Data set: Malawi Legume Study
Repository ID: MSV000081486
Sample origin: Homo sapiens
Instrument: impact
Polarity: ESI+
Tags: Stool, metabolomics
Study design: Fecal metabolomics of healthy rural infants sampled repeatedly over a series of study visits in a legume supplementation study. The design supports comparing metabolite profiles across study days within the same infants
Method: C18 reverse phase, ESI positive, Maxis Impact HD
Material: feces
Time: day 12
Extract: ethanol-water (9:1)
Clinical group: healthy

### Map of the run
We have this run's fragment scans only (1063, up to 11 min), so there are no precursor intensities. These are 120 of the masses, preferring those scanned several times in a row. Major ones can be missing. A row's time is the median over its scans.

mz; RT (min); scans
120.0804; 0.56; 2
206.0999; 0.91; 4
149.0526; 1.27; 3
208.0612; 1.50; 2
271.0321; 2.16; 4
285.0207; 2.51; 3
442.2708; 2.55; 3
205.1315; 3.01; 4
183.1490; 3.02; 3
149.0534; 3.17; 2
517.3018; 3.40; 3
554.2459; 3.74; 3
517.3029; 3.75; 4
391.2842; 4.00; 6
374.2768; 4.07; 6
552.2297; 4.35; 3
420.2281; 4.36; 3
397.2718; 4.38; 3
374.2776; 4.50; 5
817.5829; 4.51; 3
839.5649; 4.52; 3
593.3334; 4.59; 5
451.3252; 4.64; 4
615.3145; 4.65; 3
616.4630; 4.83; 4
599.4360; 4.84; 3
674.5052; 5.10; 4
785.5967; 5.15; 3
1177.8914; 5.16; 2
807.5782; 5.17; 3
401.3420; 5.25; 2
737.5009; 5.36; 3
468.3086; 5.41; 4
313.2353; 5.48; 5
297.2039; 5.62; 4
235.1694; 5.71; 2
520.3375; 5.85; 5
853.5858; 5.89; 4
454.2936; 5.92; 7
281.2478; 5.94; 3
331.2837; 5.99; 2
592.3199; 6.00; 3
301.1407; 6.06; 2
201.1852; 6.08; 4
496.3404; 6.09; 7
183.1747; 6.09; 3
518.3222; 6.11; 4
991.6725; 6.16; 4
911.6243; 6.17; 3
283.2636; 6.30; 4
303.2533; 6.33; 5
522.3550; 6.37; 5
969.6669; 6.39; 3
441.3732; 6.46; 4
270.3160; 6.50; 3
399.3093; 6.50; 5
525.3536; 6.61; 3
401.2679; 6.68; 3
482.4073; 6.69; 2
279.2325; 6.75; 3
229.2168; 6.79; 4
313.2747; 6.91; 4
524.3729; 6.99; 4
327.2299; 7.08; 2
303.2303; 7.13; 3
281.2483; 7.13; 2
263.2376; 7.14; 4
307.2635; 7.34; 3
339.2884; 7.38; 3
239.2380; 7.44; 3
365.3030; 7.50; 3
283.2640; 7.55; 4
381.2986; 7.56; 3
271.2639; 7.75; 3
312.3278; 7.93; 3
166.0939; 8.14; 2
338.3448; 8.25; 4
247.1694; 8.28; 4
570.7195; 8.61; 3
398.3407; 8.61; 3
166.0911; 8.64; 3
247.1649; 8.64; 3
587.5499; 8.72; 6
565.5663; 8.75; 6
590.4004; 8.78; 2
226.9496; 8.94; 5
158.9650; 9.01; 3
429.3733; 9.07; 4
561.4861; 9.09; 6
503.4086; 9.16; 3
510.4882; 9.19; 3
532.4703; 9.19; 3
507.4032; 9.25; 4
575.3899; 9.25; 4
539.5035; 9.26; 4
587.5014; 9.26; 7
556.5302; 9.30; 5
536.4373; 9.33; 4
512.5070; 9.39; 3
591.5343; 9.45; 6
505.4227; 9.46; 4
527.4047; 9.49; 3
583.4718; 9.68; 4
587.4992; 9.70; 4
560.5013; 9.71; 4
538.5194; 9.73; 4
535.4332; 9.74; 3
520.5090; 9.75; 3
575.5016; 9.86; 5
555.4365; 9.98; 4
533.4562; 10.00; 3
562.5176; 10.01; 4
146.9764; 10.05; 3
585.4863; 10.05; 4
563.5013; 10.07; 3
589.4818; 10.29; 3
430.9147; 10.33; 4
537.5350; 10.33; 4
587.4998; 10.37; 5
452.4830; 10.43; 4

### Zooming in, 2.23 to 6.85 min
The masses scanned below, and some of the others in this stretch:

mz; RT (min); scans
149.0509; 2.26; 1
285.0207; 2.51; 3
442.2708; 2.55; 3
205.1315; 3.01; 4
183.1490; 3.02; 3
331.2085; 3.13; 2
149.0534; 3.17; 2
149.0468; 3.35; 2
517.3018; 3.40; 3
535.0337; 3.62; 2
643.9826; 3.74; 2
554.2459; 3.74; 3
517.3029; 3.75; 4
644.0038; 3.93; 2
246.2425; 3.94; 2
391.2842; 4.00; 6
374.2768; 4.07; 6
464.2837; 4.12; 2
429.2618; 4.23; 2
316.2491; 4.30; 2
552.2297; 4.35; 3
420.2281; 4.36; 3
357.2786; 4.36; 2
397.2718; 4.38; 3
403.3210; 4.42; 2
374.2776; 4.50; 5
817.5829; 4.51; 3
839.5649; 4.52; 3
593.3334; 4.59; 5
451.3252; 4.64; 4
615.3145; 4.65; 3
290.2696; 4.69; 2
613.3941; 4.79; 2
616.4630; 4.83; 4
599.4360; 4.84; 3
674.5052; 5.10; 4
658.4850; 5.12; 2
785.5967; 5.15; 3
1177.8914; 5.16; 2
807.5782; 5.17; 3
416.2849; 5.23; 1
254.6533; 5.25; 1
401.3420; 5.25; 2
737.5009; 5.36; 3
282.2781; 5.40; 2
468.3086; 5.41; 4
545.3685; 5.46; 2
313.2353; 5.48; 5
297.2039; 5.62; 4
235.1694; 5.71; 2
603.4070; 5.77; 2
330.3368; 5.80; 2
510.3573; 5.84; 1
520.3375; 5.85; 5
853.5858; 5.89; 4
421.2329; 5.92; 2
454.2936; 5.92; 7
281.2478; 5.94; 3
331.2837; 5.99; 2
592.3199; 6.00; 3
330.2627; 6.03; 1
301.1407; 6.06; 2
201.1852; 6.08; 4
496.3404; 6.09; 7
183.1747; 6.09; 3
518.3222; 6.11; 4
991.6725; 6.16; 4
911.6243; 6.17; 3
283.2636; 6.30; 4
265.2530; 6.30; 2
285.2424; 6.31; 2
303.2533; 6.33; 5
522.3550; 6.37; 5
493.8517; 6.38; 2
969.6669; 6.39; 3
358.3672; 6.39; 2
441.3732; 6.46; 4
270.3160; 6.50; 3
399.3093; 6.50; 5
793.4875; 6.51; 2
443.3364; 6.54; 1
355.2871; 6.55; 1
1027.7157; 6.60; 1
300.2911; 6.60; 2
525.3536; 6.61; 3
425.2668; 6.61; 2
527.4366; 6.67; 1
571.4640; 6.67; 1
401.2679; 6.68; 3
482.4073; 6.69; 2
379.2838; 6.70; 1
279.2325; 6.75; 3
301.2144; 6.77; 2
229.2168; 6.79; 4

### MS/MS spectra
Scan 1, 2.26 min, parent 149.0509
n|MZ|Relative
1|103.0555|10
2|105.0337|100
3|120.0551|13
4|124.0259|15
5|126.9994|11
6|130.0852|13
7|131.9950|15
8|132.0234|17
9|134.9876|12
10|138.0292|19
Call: Neutral losses: NH3 to 132.0234.

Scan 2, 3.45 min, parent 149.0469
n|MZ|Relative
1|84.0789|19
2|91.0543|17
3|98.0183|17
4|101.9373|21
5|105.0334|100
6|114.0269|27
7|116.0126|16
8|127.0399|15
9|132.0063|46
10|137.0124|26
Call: Low-mass fragments fit 91.0543 C7H7+. Formula candidates: C6H5N4O+, score 0.36.

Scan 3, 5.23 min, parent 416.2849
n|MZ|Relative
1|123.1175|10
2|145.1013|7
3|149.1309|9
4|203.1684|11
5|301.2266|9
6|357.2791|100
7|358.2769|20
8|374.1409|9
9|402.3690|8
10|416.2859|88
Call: Low-mass fragments fit 145.1013 C11H13+, 123.1175 C9H15+.

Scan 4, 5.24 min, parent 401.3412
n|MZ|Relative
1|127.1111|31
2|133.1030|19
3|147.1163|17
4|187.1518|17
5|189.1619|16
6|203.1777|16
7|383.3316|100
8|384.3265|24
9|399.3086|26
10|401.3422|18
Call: Composition C27H45O2+; not identified further.

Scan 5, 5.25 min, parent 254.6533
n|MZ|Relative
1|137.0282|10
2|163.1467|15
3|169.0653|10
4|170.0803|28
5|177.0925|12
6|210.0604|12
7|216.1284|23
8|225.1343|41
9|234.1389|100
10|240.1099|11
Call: Not annotated.

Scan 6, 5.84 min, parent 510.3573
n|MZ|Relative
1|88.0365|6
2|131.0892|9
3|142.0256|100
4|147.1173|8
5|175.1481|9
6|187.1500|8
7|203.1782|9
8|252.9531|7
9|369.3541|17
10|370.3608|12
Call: Low-mass fragments fit 147.1173 C11H15+. Formula candidates: C25H53NO7P+, score 0.18.

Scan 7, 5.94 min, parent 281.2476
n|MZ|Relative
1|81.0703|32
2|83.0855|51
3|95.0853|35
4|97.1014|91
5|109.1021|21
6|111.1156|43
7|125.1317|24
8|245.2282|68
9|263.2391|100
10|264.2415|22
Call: C18H33O2+; most likely C18H32O2 as [M+H]+. No structure assigned. Likely class: Fatty Acyls.
Annotated peaks: 81.0703 C6H9+ | 83.0855 C6H11+ | 95.0853 C7H11+ | 97.1014 C7H13+ | 109.1021 C8H13+ | 111.1156 C8H15+ | 125.1317 C9H17+ | 245.2282 C18H29+ | 263.2391 C18H31O+

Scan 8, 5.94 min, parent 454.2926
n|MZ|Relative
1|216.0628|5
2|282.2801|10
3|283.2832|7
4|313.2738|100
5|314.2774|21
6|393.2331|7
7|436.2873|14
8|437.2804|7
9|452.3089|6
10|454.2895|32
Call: lysophosphatidylethanolamine; LPE 16:0; C21H44NO7P; [M+H]+.
Annotated peaks: 216.0628 C5H15NO6P+ | 282.2801 C18H36NO+ | 313.2738 C19H37O3+ | 454.2895 precursor

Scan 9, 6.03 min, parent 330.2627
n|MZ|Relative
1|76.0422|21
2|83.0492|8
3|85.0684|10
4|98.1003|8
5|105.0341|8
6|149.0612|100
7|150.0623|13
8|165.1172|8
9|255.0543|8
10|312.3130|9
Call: Composition C18H36NO4+; not identified further. A better scan would help confirm this. Much of the strong signal is not assigned to this ion.

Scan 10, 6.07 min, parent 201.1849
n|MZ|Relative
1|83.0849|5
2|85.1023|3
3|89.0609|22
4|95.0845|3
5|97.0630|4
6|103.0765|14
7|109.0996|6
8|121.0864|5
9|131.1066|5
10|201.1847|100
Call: Composition C12H25O2+; not identified further. Likely class: Fatty Acyls.
Annotated peaks: 83.0849 C6H11+ | 85.1023 C6H13+ | 95.0845 C7H11+ | 103.0765 C5H11O2+ | 131.1066 C7H15O2+ | 201.1847 precursor

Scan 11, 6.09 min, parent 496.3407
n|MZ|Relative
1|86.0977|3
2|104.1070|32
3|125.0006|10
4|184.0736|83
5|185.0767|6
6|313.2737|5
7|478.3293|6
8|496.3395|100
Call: [M+H]+ of LPC 16:0, C24H50NO7P (rule-based lipid annotation).
Annotated peaks: 104.1070 C5H14NO+ | 125.0006 C2H6O4P+ | 184.0736 C5H15NO4P+ | 313.2737 C19H37O3+ | 478.3293 C24H49NO6P+ | 496.3395 precursor

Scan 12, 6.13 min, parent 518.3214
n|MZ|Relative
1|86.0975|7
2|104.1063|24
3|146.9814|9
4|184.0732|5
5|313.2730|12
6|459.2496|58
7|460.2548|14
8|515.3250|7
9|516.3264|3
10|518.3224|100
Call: Comes out with scan 11, and the two masses fit one molecule, C24H50NO7P, as [M+H]+ there and [M+Na]+ here. Level 3: C24H50NO7P | [M+Na]+ | LPC 16:0 or isomer. Branching and the place of the chain on the backbone are not determined. (lysophosphatidylcholine).
Annotated peaks: 86.0975 C5H12N+ | 104.1063 C5H14NO+ | 146.9814 C2H5NaO4P+ | 313.2730 C19H37O3+ | 459.2496 C21H41NaO7P+ | 518.3224 precursor

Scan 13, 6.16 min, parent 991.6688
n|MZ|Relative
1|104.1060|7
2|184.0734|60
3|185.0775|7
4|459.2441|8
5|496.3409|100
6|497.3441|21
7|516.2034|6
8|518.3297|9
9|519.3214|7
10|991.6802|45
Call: Comes out with scan 11, and the two masses fit one molecule, C24H50NO7P, as [M+H]+ there and [2M+H]+ here. The ion is then C48H101N2O14P2+.
Annotated peaks: 104.1060 C5H14NO+ | 184.0734 C5H15NO4P+ | 991.6802 precursor

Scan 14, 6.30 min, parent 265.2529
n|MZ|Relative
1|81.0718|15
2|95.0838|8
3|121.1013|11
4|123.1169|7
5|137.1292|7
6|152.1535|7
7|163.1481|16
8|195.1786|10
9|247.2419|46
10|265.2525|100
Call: Composition C18H33O+; not identified further.
Annotated peaks: 121.1013 C9H13+ | 123.1169 C9H15+ | 163.1481 C12H19+ | 247.2419 C18H31+ | 265.2525 precursor

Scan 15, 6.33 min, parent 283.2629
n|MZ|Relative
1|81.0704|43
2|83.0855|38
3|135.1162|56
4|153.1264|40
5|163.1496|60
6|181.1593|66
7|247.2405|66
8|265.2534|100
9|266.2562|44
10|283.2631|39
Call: Composition C18H35O2+; not identified further.
Annotated peaks: 81.0704 C6H9+ | 83.0855 C6H11+ | 135.1162 C10H15+ | 153.1264 C10H17O+ | 181.1593 C12H21O+ | 247.2405 C18H31+ | 265.2534 C18H33O+ | 283.2631 precursor

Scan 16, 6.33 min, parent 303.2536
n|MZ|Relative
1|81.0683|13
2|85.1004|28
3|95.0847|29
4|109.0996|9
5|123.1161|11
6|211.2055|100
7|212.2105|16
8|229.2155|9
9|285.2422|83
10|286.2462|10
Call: C17H34O4, seen as [M+H]+: MG 14:0. Compound class: monoacylglycerol.
Annotated peaks: 85.1004 C6H13+ | 95.0847 C7H11+ | 123.1161 C9H15+ | 211.2055 C14H27O+ | 229.2155 C14H29O2+ | 285.2422 C17H33O3+

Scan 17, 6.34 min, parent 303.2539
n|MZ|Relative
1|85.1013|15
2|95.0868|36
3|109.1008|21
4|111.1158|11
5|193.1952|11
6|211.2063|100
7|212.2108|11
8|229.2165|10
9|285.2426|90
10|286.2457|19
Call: MG 14:0, C17H34O4, [M+H]+ (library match). (monoacylglycerol).
Annotated peaks: 85.1013 C6H13+ | 95.0868 C7H11+ | 109.1008 C8H13+ | 111.1158 C8H15+ | 193.1952 C14H25+ | 211.2063 C14H27O+ | 229.2165 C14H29O2+ | 285.2426 C17H33O3+

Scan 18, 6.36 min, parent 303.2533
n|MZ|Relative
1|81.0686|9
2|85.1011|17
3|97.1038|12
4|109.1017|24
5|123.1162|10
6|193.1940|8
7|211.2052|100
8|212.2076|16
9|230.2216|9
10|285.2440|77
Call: Level 3: C17H34O4 | [M+H]+ | MG 14:0 or isomer. (monoacylglycerol).
Annotated peaks: 85.1011 C6H13+ | 109.1017 C8H13+ | 123.1162 C9H15+ | 193.1940 C14H25+ | 211.2052 C14H27O+ | 285.2440 C17H33O3+

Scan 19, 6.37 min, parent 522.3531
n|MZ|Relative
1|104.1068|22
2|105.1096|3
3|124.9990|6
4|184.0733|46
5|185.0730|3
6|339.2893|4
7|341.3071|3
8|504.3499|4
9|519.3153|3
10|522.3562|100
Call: Lipid: LPC 18:1 (C26H52NO7P, [M+H]+).
Annotated peaks: 104.1068 C5H14NO+ | 124.9990 C2H6O4P+ | 184.0733 C5H15NO4P+ | 339.2893 C21H39O3+ | 341.3071 C21H41O3+ | 522.3562 precursor

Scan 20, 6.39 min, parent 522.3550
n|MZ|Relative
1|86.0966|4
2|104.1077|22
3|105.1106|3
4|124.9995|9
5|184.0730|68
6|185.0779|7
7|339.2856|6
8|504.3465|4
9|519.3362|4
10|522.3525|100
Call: LPC 18:1, C26H52NO7P, [M+H]+; lysophosphatidylcholine by its class-specific fragments. The chain is known only by its carbons and double bonds.
Annotated peaks: 86.0966 C5H12N+ | 104.1077 C5H14NO+ | 124.9995 C2H6O4P+ | 184.0730 C5H15NO4P+ | 504.3465 C26H51NO6P+ | 522.3525 precursor

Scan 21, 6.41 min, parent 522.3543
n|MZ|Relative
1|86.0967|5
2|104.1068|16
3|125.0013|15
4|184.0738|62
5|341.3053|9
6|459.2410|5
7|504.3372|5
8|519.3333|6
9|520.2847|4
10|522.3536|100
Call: lysophosphatidylcholine; LPC 18:1; C26H52NO7P; [M+H]+.
Annotated peaks: 86.0967 C5H12N+ | 104.1068 C5H14NO+ | 184.0738 C5H15NO4P+ | 341.3053 C21H41O3+ | 522.3536 precursor

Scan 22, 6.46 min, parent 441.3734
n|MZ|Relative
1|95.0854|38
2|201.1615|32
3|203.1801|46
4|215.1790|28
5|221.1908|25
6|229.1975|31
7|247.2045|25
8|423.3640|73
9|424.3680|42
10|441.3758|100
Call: Composition C30H49O2+; not identified further.
Annotated peaks: 95.0854 C7H11+ | 203.1801 C15H23+ | 215.1790 C16H23+ | 221.1908 C15H25O+ | 247.2045 C17H27O+ | 423.3640 C30H47O+ | 441.3758 precursor

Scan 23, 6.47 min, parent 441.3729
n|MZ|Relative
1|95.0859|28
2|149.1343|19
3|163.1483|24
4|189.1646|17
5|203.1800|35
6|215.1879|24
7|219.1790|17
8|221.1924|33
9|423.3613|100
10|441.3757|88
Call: Composition C30H49O2+; not identified further. Likely class: Prenol lipids.
Annotated peaks: 95.0859 C7H11+ | 163.1483 C12H19+ | 189.1646 C14H21+ | 203.1800 C15H23+ | 423.3613 C30H47O+ | 441.3757 precursor

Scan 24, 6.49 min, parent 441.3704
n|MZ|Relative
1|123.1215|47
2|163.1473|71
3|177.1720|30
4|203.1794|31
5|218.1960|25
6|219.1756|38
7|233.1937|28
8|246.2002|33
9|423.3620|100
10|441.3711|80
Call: Best ion formula, uncertain: C30H49O2+. Much of the strong signal is not assigned to this ion.

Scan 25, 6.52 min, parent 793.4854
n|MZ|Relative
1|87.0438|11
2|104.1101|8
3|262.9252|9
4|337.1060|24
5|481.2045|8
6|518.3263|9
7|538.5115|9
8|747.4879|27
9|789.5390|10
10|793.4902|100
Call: Low-mass fragments fit 87.0438 C4H7O2+.

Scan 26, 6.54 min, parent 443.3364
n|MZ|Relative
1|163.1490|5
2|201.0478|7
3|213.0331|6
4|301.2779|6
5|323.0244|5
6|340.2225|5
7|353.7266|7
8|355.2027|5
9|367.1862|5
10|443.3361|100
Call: Best ion formula, uncertain: C23H48NaO6+. This ion alone may not settle the call.

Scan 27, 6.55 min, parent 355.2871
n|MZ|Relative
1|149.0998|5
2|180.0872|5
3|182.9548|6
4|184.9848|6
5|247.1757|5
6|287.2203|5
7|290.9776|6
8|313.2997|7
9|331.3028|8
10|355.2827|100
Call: Best ion formula, uncertain: C21H39O4+. A better scan would help confirm this.

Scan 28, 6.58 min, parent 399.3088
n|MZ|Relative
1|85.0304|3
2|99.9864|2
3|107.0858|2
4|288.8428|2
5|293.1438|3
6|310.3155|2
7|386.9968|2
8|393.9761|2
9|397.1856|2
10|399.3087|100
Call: Composition C21H44NaO5+; not identified further. This ion alone may not settle the call.

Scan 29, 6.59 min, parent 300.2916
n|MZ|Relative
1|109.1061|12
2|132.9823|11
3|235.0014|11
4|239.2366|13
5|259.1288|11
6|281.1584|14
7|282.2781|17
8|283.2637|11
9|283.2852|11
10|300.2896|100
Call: Best ion formula, uncertain: C18H38NO2+.

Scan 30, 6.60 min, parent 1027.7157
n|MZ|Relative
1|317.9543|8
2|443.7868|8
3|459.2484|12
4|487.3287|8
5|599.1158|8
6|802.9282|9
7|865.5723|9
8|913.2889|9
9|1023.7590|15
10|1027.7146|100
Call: Best ion formula, uncertain: C51H104NaO18+. This ion alone may not settle the call.

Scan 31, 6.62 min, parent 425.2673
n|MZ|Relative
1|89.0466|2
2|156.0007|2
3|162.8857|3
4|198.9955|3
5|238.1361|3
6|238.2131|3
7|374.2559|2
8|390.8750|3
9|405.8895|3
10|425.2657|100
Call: Best ion formula, uncertain: C27H37O4+. A better scan would help confirm this.

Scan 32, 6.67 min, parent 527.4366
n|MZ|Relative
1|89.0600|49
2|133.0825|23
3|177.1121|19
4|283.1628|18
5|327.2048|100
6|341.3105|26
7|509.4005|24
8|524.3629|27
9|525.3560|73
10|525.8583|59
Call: Low-mass fragments fit 89.0600 C4H9O2+.

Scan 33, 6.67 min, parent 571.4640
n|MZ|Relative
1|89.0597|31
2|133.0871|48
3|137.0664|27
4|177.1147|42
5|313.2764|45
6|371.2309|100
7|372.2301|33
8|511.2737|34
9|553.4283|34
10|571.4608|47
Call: Low-mass fragments fit 89.0597 C4H9O2+.

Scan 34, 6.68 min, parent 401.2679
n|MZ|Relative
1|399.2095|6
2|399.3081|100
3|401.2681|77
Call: Composition C23H38NaO4+; not identified further. This ion alone may not settle the call.

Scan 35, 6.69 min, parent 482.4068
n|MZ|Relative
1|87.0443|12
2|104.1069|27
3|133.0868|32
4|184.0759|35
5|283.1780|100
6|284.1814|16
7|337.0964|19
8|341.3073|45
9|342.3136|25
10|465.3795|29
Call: Neutral losses: NH3 to 465.3795. Formula candidates: C29H53N3NaO+, score 0.77. Top candidate: [M+Na]+ of C29H53N3O. Assuming C29H53N3NaO+: assigned product ions: 465.3795 C29H50N2NaO+, 283.1780 C16H24N2NaO+, 104.1069 C5H14NO+.

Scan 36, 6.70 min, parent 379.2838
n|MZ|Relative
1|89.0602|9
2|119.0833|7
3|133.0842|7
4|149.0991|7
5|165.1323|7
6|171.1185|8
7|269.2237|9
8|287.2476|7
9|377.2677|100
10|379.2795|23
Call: Best ion formula, uncertain: C23H39O4+.

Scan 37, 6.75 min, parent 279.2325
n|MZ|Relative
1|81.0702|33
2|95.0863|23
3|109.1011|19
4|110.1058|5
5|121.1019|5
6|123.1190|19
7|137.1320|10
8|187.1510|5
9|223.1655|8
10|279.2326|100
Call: Composition C18H31O2+; not identified further. A better scan would help confirm this.
Annotated peaks: 81.0702 C6H9+ | 95.0863 C7H11+ | 109.1011 C8H13+ | 121.1019 C9H13+ | 137.1320 C10H17+ | 279.2326 precursor

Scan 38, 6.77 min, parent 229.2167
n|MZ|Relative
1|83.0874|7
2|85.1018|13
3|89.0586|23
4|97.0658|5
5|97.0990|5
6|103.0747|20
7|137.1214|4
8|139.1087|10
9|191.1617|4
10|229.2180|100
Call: C14H29O2+; most likely C14H28O2 as [M+H]+. No structure assigned. Likely class: Fatty Acyls.
Chance of each structure for C14H28O2 [M+H]+: 23% Myristic acid, CCCCCCCCCCCCCC(=O)O | 20% Ethyl dodecanoate, CCCCCCCCCCCC(=O)OCC | 14% Methyl tridecanoate, CCCCCCCCCCCCC(=O)OC | 43% not listed
Annotated peaks: 85.1018 C6H13+ | 97.0658 C6H9O+ | 103.0747 C5H11O2+ | 229.2180 precursor

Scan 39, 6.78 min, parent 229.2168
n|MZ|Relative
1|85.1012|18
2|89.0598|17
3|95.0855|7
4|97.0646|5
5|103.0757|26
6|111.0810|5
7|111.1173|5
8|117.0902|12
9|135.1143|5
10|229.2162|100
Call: C14H29O2+; most likely C14H28O2 as [M+H]+. No structure assigned.
Chance of each structure for C14H28O2 [M+H]+: 8% Ethyl dodecanoate, CCCCCCCCCCCC(=O)OCC | 7% Myristic acid, CCCCCCCCCCCCCC(=O)O | 85% not listed
Annotated peaks: 85.1012 C6H13+ | 95.0855 C7H11+ | 97.0646 C6H9O+ | 103.0757 C5H11O2+ | 111.0810 C7H11O+ | 111.1173 C8H15+ | 117.0902 C6H13O2+ | 229.2162 precursor

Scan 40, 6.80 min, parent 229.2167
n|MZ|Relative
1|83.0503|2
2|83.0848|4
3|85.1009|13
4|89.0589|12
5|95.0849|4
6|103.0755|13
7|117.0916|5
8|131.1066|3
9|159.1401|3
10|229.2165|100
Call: C14H29O2+; most likely C14H28O2 as [M+H]+. No structure assigned.
Chance of each structure for C14H28O2 [M+H]+: 8% Ethyl dodecanoate, CCCCCCCCCCCC(=O)OCC | 7% Myristic acid, CCCCCCCCCCCCCC(=O)O | 85% not listed
Annotated peaks: 83.0503 C5H7O+ | 83.0848 C6H11+ | 85.1009 C6H13+ | 95.0849 C7H11+ | 103.0755 C5H11O2+ | 117.0916 C6H13O2+ | 131.1066 C7H15O2+ | 229.2165 precursor

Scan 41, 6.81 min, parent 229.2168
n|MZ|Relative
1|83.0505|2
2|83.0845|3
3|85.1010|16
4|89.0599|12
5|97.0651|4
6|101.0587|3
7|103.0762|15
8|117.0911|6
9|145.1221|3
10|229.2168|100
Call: Level 3: C14H28O2 | [M+H]+ | FA 14:0 or isomer. The spectrum gives chain length, not branching or attachment site.
Annotated peaks: 83.0505 C5H7O+ | 83.0845 C6H11+ | 85.1010 C6H13+ | 97.0651 C6H9O+ | 101.0587 C5H9O2+ | 103.0762 C5H11O2+ | 117.0911 C6H13O2+ | 229.2168 precursor

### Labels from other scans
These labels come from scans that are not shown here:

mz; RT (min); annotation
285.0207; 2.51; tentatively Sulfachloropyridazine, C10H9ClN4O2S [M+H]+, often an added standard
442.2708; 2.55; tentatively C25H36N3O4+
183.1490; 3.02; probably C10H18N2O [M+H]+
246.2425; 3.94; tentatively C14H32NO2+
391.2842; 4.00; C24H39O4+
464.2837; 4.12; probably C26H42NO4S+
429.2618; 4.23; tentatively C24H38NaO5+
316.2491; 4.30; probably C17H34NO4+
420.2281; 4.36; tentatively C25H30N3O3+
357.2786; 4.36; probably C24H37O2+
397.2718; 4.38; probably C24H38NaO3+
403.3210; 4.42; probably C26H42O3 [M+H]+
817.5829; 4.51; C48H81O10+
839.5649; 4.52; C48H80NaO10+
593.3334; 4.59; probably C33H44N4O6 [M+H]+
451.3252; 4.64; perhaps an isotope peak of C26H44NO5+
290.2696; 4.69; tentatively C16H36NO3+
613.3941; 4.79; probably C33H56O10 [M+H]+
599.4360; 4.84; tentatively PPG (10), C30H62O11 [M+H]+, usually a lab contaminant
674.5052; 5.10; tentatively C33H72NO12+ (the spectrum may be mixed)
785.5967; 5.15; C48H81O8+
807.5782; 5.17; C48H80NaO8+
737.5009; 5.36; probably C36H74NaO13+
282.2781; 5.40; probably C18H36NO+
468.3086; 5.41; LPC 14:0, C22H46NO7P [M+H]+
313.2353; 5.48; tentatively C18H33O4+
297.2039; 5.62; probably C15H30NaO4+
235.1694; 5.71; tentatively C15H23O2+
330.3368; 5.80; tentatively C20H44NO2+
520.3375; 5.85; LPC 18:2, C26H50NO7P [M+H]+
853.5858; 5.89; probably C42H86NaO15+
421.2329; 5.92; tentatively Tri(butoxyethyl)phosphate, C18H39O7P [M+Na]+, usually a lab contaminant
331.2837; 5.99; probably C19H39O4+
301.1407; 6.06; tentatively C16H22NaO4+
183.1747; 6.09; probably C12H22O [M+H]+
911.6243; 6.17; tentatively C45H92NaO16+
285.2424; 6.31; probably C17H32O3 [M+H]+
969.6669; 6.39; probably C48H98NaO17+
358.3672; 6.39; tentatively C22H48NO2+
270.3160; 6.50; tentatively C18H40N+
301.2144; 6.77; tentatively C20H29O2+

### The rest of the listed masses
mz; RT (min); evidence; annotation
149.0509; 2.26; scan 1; unlabelled
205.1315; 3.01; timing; probably [M+Na]+ of the molecule that gives 183.1490 (C10H18N2O)
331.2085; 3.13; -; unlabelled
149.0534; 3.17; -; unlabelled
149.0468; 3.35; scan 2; unlabelled
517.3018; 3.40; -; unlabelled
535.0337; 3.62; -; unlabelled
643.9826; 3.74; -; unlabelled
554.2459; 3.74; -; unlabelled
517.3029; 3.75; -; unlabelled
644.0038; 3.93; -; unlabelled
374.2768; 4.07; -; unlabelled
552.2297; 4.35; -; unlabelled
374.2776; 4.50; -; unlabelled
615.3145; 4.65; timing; probably [M+Na]+ of the molecule that gives 593.3334 (C33H44N4O6)
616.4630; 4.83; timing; probably [M+NH4]+ of the molecule that gives 599.4360 (tentatively PPG (10)), usually a lab contaminant
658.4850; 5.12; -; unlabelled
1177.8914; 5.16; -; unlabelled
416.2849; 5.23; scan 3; unlabelled
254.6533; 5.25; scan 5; unlabelled
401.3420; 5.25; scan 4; probably C27H45O2+
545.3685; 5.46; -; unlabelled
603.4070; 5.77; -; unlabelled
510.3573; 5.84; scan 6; unlabelled
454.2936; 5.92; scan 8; LPE 16:0, C21H44NO7P [M+H]+
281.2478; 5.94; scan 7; probably C18H32O2 [M+H]+
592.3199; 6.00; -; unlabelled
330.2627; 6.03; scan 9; probably C18H36NO4+ (the spectrum may be mixed)
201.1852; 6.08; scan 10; C12H25O2+
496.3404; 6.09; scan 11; LPC 16:0, C24H50NO7P [M+H]+
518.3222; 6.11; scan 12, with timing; probably [M+Na]+ of the molecule that gives 496.3404 (LPC 16:0)
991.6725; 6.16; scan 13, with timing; probably [2M+H]+ of the molecule that gives 496.3404 (LPC 16:0)
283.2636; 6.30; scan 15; C18H35O2+
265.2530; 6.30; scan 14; C18H33O+
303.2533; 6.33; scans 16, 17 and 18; putatively MG 14:0, C17H34O4 [M+H]+
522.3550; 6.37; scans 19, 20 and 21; LPC 18:1, C26H52NO7P [M+H]+
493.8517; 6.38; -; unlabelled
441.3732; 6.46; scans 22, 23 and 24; C30H49O2+
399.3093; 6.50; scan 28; probably C21H44NaO5+
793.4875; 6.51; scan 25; unlabelled
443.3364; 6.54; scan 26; tentatively C23H48NaO6+
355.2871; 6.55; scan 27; tentatively C21H39O4+
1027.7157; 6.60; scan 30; tentatively C51H104NaO18+
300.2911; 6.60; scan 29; tentatively C18H38NO2+
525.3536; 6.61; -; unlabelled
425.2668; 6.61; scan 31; tentatively C27H37O4+
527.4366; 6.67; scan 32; unlabelled
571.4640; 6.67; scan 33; unlabelled
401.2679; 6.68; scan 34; probably C23H38NaO4+
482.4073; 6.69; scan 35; unlabelled
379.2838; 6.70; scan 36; tentatively C23H39O4+
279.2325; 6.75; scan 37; probably C18H31O2+
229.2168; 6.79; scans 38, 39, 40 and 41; tentatively FA 14:0 or an isomer, C14H28O2 [M+H]+

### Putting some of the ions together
- At 3.02 min, 2 masses probably come from one molecule, C10H18N2O: 183.1490 [M+H]+ and 205.1315 [M+Na]+.
- At 4.59 min, 2 masses probably come from one molecule, C33H44N4O6: 593.3334 [M+H]+ and 615.3145 [M+Na]+.
- At 4.84 min, 2 masses probably come from one molecule, tentatively PPG (10) (C30H62O11), usually a lab contaminant: 599.4360 [M+H]+ and 616.4630 [M+NH4]+.
- At 6.09 min, 3 masses probably come from one molecule, LPC 16:0 (C24H50NO7P): 496.3404 [M+H]+, 518.3222 [M+Na]+ and 991.6725 [2M+H]+.